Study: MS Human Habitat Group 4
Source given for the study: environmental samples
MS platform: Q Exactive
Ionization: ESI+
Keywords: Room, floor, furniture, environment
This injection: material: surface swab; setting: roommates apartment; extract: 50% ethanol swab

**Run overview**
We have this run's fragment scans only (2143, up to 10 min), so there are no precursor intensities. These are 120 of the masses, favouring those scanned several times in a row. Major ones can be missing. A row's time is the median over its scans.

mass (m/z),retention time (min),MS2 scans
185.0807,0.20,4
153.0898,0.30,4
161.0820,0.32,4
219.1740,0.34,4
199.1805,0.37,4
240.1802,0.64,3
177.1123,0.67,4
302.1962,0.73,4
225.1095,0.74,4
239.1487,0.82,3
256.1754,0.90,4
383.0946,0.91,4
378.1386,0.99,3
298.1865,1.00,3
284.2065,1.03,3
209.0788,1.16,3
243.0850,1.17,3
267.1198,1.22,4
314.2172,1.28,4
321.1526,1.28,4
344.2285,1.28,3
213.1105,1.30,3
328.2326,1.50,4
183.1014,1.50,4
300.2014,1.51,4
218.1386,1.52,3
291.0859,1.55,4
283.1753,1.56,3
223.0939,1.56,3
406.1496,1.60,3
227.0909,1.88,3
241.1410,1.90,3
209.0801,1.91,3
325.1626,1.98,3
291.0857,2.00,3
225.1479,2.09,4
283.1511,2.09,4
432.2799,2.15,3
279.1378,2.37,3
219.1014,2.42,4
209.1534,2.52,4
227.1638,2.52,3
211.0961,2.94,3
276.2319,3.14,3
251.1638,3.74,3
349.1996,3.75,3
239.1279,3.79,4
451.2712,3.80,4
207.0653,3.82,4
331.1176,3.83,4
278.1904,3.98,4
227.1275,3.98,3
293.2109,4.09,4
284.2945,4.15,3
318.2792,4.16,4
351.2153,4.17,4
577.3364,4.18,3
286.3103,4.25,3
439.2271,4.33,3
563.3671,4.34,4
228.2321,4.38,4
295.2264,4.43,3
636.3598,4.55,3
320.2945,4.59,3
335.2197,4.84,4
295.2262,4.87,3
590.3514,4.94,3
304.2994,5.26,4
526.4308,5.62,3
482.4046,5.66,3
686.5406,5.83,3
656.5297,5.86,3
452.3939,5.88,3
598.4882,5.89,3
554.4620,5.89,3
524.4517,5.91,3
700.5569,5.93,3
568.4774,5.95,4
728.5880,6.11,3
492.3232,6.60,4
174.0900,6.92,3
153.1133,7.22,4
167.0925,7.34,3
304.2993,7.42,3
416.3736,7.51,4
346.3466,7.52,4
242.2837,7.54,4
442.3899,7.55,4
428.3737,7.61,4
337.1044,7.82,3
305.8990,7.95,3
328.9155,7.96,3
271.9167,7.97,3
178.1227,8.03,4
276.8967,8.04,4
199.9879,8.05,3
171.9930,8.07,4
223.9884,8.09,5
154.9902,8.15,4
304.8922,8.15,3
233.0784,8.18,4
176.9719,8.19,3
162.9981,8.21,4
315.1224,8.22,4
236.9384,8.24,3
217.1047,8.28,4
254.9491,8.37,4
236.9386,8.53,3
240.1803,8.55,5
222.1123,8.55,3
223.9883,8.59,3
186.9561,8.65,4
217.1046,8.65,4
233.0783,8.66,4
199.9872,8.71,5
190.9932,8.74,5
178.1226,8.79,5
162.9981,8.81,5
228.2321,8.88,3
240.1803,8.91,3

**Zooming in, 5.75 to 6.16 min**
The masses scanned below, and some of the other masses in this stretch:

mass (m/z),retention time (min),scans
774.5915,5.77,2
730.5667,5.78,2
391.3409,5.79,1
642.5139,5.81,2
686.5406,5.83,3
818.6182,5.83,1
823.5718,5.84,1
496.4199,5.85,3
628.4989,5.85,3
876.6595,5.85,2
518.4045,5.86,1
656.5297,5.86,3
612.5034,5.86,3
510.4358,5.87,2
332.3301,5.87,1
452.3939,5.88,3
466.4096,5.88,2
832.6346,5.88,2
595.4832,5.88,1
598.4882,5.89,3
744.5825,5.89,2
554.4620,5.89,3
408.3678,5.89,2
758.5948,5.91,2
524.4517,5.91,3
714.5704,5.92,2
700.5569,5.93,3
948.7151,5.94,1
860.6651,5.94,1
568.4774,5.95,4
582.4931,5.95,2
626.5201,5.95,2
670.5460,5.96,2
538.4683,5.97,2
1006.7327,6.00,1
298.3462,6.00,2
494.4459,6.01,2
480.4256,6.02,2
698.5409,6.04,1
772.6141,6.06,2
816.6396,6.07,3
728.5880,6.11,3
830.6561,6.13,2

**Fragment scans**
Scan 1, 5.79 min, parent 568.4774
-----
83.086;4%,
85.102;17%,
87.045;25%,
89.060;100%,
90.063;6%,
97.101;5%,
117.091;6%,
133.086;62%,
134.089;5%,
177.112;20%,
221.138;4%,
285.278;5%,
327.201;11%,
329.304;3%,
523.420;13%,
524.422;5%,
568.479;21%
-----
C30H66NO8+; most likely C30H62O8 as [M+NH4]+. No structure assigned.
Peaks:
  568.479 precursor
  523.420 C28H59O8+ (loss of C2H7N)
  327.201 C14H31O8+
  117.091 C6H13O2+
  97.101 C7H13+
  87.045 C4H7O2+
  85.102 C6H13+
Chance of each structure for C30H62O8 [M+NH4]+:
  CCCCCCCCCCCCCCCCOCCOCCOCCOCCOCCOCCOCCO, p=57%
  not listed, p=43%

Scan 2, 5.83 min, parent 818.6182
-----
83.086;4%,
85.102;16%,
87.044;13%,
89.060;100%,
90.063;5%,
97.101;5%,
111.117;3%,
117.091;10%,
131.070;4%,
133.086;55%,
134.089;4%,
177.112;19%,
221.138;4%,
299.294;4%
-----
[M+NH4]+ of C41H84O14; a weak lead is CCCCCCCCCCCCCCCOCCOCCOCCOCCOCCOCCOCCOCCOCCOCCOCCOCCOCCO or something close to it.
Peaks:
  299.294 C19H39O2+
  177.112 C8H17O4+
  131.070 C6H11O3+
  117.091 C6H13O2+
  97.101 C7H13+
  89.060 C4H9O2+
  87.044 C4H7O2+
  85.102 C6H13+

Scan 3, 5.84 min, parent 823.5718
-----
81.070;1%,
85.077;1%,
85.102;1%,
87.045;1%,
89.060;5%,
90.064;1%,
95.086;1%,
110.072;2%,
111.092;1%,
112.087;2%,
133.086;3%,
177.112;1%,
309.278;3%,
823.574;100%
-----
Appears at about the same time as scan 2, and together they fit one molecule, C41H84O14, as [M+NH4]+ there and [M+Na]+ here. So this ion is probably C41H84NaO14+.
Peaks:
  823.574 precursor
  309.278 C20H37O2+
  177.112 C8H17O4+
  95.086 C7H11+
  89.060 C4H9O2+
  87.045 C4H7O2+
  85.102 C6H13+
  81.070 C6H9+

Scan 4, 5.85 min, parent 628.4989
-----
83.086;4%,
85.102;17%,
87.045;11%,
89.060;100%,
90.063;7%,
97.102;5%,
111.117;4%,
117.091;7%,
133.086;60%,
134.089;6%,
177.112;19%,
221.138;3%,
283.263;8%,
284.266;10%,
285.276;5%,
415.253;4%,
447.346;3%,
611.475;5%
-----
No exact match. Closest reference: Polidocanol, CCCCCCCCCCCCOCCOCCOCCOCCOCCOCCOCCOCCOCCO ([M+NH4]+ 600.4681), shifted by +28.0313 (+C2H4). Ion C32H70NO10+, neutral C32H66O10. Suggests C2H4 more (chain two carbons longer, or two methyls). The link is tentative.
Peaks:
  611.475 C32H67O10+ (loss of NH3)
  415.253 C18H39O10+
  221.138 C10H21O5+
  177.112 C8H17O4+
  117.091 C6H13O2+
  111.117 C8H15+
  97.102 C7H13+
  89.060 C4H9O2+
  87.045 C4H7O2+
  85.102 C6H13+
  83.086 C6H11+

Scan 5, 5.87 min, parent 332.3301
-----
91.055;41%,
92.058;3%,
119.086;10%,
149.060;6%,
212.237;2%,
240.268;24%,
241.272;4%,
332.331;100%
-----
Composition C23H42N+; not identified further. Likely class: Benzene and substituted derivatives.
Peaks:
  332.331 precursor
  240.268 C16H34N+ (loss of C7H8)
  119.086 C9H11+
  91.055 C7H7+

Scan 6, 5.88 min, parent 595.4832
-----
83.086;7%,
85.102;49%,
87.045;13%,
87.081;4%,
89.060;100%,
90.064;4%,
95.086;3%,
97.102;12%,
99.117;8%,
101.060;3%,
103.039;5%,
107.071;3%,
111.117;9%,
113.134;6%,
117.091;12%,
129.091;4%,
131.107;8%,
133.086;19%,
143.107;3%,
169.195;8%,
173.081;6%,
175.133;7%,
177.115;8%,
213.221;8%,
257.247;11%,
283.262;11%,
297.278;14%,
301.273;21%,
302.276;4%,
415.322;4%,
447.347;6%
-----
Low-mass fragments fit 169.195 C12H25+, 131.107 C7H15O2+, 117.091 C6H13O2+, 111.117 C8H15+, 103.039 C4H7O3+, 99.117 C7H15+, 97.102 C7H13+, 89.060 C4H9O2+, 87.045 C4H7O2+, 85.102 C6H13+, 83.086 C6H11+. Possible markers: 89.060 (polyethylene glycol unit).

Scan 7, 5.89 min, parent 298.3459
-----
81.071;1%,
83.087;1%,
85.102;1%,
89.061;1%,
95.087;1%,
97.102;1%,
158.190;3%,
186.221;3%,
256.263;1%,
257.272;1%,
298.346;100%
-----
Composition C20H44N+; not identified further. Likely class: Organonitrogen compounds.
Peaks:
  298.346 precursor
  186.221 C12H28N+
  158.190 C10H24N+

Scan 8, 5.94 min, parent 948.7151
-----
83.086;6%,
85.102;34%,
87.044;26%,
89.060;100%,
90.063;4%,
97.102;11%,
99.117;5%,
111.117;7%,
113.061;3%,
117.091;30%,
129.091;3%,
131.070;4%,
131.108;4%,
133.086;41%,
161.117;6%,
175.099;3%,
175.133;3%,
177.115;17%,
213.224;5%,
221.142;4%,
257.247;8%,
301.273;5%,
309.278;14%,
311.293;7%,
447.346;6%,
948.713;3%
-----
C48H102NO16+; most likely C48H98O16 as [M+NH4]+. No structure assigned.
Peaks:
  948.713 precursor
  447.346 C28H47O4+
  309.278 C20H37O2+
  301.273 C18H37O3+
  257.247 C16H33O2+
  177.115 C11H15NO+•
  161.117 C8H17O3+
  131.070 C6H11O3+
  117.091 C6H13O2+
  111.117 C8H15+
  99.117 C7H15+
  97.102 C7H13+
  89.060 C4H9O2+
  87.044 C4H7O2+
  85.102 C6H13+
  83.086 C6H11+
Chance of each structure for C48H98O16 [M+NH4]+:
  CCCCCCCCCCCCCCCCCCOCCOCCOCCOCCOCCOCCOCCOCCOCCOCCOCCOCCOCCOCCOCCO, p=48%
  not listed, p=52%

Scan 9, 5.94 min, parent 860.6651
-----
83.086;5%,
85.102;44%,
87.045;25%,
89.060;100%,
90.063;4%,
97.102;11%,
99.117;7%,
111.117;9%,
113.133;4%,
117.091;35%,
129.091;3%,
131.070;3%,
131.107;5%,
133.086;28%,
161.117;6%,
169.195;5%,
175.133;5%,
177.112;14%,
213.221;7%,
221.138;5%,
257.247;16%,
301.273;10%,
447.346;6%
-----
[M+NH4]+ of C44H90O14; a weak lead is CCCCCCCCCCCCCCCCCCOCCOCCOCCOCCOCCOCCOCCOCCOCCOCCOCCOCCOCCO or something close to it.
Peaks:
  447.346 C28H47O4+
  301.273 C18H37O3+
  257.247 C16H33O2+
  221.138 C10H21O5+
  213.221 C14H29O+
  177.112 C8H17O4+
  175.133 C9H19O3+
  169.195 C12H25+
  161.117 C8H17O3+
  131.107 C7H15O2+
  117.091 C6H13O2+
  113.133 C8H17+
  111.117 C8H15+
  99.117 C7H15+
  97.102 C7H13+
  89.060 C4H9O2+
  87.045 C4H7O2+
  85.102 C6H13+
  83.086 C6H11+

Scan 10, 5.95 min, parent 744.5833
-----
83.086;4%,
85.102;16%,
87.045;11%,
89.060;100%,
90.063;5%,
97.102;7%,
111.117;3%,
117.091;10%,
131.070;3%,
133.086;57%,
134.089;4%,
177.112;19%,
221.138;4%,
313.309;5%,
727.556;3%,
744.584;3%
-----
C38H82NO12+; most likely C38H78O12 as [M+NH4]+. No structure assigned.
Peaks:
  744.584 precursor
  313.309 C20H41O2+
  177.112 C8H17O4+
  117.091 C6H13O2+
  97.102 C7H13+
  89.060 C4H9O2+
  87.045 C4H7O2+
  85.102 C6H13+
  83.086 C6H11+
Chance of each structure for C38H78O12 [M+NH4]+:
  CCCCCCCCCCCCCCCCOCCOCCOCCOCCOCCOCCOCCOCCOCCOCCOCCO, p=44%
  not listed, p=56%

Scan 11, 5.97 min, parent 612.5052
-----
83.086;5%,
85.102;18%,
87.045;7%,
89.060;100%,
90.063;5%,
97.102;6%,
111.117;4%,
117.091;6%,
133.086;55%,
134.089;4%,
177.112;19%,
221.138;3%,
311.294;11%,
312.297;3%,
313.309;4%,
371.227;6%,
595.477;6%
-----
C32H70NO9+; most likely C32H66O9 as [M+NH4]+. No structure assigned.
Peaks:
  595.477 C32H67O9+ (loss of NH3)
  371.227 C16H35O9+
  311.294 C20H39O2+
  117.091 C6H13O2+
  97.102 C7H13+
  87.045 C4H7O2+
  85.102 C6H13+
  83.086 C6H11+
Chance of each structure for C32H66O9 [M+NH4]+:
  CCCCCCCCCCCCCCCCOCCOCCOCCOCCOCCOCCOCCOCCO, p=53%
  not listed, p=47%

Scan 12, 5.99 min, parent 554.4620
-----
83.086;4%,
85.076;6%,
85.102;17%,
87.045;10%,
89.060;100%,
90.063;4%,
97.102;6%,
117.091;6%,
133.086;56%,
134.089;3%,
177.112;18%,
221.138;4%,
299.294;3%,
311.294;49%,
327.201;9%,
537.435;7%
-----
C29H64NO8+; most likely C29H60O8 as [M+NH4]+. No structure assigned.
Peaks:
  537.435 C29H61O8+ (loss of NH3)
  327.201 C14H31O8+
  117.091 C6H13O2+
  97.102 C7H13+
  87.045 C4H7O2+
  85.102 C6H13+
  83.086 C6H11+
Chance of each structure for C29H60O8 [M+NH4]+:
  CCCCCCCCCCCCCCCOCCOCCOCCOCCOCCOCCOCCO, p=48%
  not listed, p=52%

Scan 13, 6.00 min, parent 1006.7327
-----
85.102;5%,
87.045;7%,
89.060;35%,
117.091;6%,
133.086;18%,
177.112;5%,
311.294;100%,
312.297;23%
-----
Low-mass fragments fit 117.091 C6H13O2+, 89.060 C4H9O2+, 87.045 C4H7O2+. Possible markers: 89.060 (polyethylene glycol unit).

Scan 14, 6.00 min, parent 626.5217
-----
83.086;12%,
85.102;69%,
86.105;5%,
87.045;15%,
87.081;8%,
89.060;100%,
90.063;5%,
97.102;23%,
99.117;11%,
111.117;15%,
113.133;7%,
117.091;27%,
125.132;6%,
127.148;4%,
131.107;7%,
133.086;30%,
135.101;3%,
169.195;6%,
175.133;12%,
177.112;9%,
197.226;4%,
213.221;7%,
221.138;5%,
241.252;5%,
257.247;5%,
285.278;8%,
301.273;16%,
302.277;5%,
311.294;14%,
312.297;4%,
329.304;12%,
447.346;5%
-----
C33H72NO9+; most likely C33H68O9 as [M+NH4]+. No structure assigned.
Peaks:
  329.304 C20H41O3+
  311.294 C20H39O2+
  301.273 C18H37O3+
  285.278 C18H37O2+
  257.247 C16H33O2+
  241.252 C16H33O+
  213.221 C14H29O+
  175.133 C9H19O3+
  169.195 C12H25+
  131.107 C7H15O2+
  125.132 C9H17+
  117.091 C6H13O2+
  113.133 C8H17+
  111.117 C8H15+
  99.117 C7H15+
  97.102 C7H13+
  87.081 C5H11O+
  87.045 C4H7O2+
  85.102 C6H13+
  83.086 C6H11+

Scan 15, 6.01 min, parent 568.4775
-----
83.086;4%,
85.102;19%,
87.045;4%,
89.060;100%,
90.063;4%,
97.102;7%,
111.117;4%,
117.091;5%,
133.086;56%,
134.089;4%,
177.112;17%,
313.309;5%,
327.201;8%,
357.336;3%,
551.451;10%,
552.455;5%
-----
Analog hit: Polidocanol | CCCCCCCCCCCCOCCOCCOCCOCCOCCOCCOCCOCCOCCO | [M+NH4]+ | delta -31.9898 | -O2. Ion C30H66NO8+, neutral C30H62O8. The scaffold is a hypothesis.
Peaks:
  551.451 C30H63O8+ (loss of NH3)
  327.201 C14H31O8+
  117.091 C6H13O2+
  111.117 C8H15+
  97.102 C7H13+
  87.045 C4H7O2+
  85.102 C6H13+
  83.086 C6H11+

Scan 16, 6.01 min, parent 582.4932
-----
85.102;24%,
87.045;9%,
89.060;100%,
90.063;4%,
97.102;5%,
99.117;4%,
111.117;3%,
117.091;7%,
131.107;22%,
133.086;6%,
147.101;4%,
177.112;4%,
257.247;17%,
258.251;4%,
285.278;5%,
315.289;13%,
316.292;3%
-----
C31H68NO8+; most likely C31H64O8 as [M+NH4]+. No structure assigned.
Peaks:
  315.289 C19H39O3+
  285.278 C18H37O2+
  257.247 C16H33O2+
  131.107 C7H15O2+
  117.091 C6H13O2+
  97.102 C7H13+
  87.045 C4H7O2+
  85.102 C6H13+

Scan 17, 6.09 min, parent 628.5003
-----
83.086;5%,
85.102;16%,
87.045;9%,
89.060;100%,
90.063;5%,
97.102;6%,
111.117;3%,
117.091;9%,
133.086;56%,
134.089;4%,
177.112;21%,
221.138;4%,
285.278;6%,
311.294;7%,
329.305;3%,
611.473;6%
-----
Composition C32H70NO10+; not identified further. Likely class: Organooxygen compounds.
Peaks:
  611.473 C32H67O10+ (loss of NH3)
  311.294 C20H39O2+
  285.278 C18H37O2+
  221.138 C10H21O5+
  177.112 C8H17O4+
  117.091 C6H13O2+
  97.102 C7H13+
  89.060 C4H9O2+
  87.045 C4H7O2+
  85.102 C6H13+
  83.086 C6H11+

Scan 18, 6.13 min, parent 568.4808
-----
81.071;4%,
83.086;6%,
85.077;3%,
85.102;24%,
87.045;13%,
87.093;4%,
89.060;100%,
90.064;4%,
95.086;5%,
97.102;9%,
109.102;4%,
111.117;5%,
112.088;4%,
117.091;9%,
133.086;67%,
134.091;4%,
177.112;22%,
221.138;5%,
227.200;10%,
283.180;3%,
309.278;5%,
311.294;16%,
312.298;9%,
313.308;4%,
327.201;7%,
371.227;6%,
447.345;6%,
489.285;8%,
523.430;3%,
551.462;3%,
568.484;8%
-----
C30H66NO8+; most likely C30H62O8 as [M+NH4]+. No structure assigned. Likely class: Organooxygen compounds.
Peaks:
  568.484 precursor
  327.201 C14H31O8+
  311.294 C20H39O2+
  309.278 C20H37O2+
  227.200 C14H27O2+
  117.091 C6H13O2+
  111.117 C8H15+
  97.102 C7H13+
  95.086 C7H11+
  87.045 C4H7O2+
  85.102 C6H13+
  83.086 C6H11+
Chance of each structure for C30H62O8 [M+NH4]+:
  CCCCCCCCCCCCCCCCOCCOCCOCCOCCOCCOCCOCCO, p=56%
  not listed, p=44%

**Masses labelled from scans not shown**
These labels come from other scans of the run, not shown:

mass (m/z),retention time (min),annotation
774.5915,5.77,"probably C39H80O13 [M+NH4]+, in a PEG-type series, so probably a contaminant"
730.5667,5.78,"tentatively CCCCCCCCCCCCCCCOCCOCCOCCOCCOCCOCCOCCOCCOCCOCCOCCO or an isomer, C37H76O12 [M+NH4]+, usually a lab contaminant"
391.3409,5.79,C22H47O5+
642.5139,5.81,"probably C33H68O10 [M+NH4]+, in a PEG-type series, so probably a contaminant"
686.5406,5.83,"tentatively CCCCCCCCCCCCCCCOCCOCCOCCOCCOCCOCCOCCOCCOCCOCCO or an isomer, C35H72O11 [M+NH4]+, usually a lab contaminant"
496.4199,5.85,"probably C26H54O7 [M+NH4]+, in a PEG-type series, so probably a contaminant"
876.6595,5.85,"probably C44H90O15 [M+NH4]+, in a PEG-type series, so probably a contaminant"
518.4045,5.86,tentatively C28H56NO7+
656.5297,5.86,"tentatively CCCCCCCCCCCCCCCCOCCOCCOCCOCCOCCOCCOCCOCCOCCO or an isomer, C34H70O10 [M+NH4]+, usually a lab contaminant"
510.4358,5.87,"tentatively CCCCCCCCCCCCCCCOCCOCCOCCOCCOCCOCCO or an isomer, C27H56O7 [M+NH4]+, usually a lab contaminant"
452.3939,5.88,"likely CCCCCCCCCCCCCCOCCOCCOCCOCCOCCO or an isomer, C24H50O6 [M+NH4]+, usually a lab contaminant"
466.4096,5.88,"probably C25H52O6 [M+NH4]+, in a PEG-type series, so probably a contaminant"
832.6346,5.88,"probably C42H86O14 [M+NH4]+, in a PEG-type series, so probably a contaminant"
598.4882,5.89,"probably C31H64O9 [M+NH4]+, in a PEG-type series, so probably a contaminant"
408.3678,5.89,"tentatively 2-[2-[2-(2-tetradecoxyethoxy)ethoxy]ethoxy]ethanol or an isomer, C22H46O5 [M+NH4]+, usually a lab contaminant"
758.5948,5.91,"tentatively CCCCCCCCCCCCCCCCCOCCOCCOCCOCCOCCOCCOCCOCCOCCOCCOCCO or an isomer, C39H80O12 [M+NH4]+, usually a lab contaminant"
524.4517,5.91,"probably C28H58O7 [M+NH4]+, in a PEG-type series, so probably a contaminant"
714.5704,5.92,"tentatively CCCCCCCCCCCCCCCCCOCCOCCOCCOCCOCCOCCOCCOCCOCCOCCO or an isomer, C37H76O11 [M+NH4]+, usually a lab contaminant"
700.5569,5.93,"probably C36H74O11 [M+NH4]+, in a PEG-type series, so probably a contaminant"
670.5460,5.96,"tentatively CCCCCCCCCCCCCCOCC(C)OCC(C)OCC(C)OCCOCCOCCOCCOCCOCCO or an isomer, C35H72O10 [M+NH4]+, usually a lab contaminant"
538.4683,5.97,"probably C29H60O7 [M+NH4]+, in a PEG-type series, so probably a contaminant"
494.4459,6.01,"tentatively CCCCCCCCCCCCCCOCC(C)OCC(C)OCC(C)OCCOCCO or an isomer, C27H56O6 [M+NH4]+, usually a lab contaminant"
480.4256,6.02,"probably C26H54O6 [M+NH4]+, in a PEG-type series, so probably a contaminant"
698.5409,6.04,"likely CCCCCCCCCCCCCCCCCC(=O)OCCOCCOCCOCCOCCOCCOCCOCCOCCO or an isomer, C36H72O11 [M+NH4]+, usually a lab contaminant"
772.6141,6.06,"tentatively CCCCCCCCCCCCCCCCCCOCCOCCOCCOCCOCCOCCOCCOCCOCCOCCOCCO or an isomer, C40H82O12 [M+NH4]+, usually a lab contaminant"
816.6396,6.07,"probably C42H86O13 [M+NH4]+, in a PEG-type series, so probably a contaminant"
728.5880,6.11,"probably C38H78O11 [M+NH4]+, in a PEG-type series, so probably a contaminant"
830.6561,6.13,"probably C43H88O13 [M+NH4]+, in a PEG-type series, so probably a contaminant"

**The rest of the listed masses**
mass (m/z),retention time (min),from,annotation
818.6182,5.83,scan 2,"tentatively CCCCCCCCCCCCCCCOCCOCCOCCOCCOCCOCCOCCOCCOCCOCCOCCOCCOCCO or an isomer, C41H84O14 [M+NH4]+, usually a lab contaminant"
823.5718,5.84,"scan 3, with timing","probably [M+Na]+ of the molecule that gives 818.6182 (C41H84O14), usually a lab contaminant"
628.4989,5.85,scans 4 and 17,"probably C32H66O10 [M+NH4]+, in a PEG-type series, so probably a contaminant"
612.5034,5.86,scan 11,"probably C32H66O9 [M+NH4]+, in a PEG-type series, so probably a contaminant"
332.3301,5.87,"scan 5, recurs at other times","C23H42N+ (perhaps background, or a peak's tail)"
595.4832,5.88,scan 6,unknown
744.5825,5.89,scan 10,"probably C38H78O12 [M+NH4]+, in a PEG-type series, so probably a contaminant"
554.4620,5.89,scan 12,"probably C29H60O8 [M+NH4]+, in a PEG-type series, so probably a contaminant"
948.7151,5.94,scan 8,"probably C48H98O16 [M+NH4]+, in a PEG-type series, so probably a contaminant"
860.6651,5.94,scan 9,"tentatively CCCCCCCCCCCCCCCCCCOCCOCCOCCOCCOCCOCCOCCOCCOCCOCCOCCOCCOCCO or an isomer, C44H90O14 [M+NH4]+, usually a lab contaminant"
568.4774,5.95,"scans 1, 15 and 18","probably C30H62O8 [M+NH4]+, in a PEG-type series, so probably a contaminant"
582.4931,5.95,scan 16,"probably C31H64O8 [M+NH4]+, in a PEG-type series, so probably a contaminant"
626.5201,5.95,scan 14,"probably C33H68O9 [M+NH4]+, in a PEG-type series, so probably a contaminant"
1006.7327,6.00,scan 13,unknown
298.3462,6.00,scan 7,C20H44N+

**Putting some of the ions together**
- At 5.83 min, 2 masses probably come from one molecule, tentatively CCCCCCCCCCCCCCCOCCOCCOCCOCCOCCOCCOCCOCCOCCOCCOCCOCCOCCO or an isomer (C41H84O14), usually a lab contaminant: 818.6182 [M+NH4]+ and 823.5718 [M+Na]+.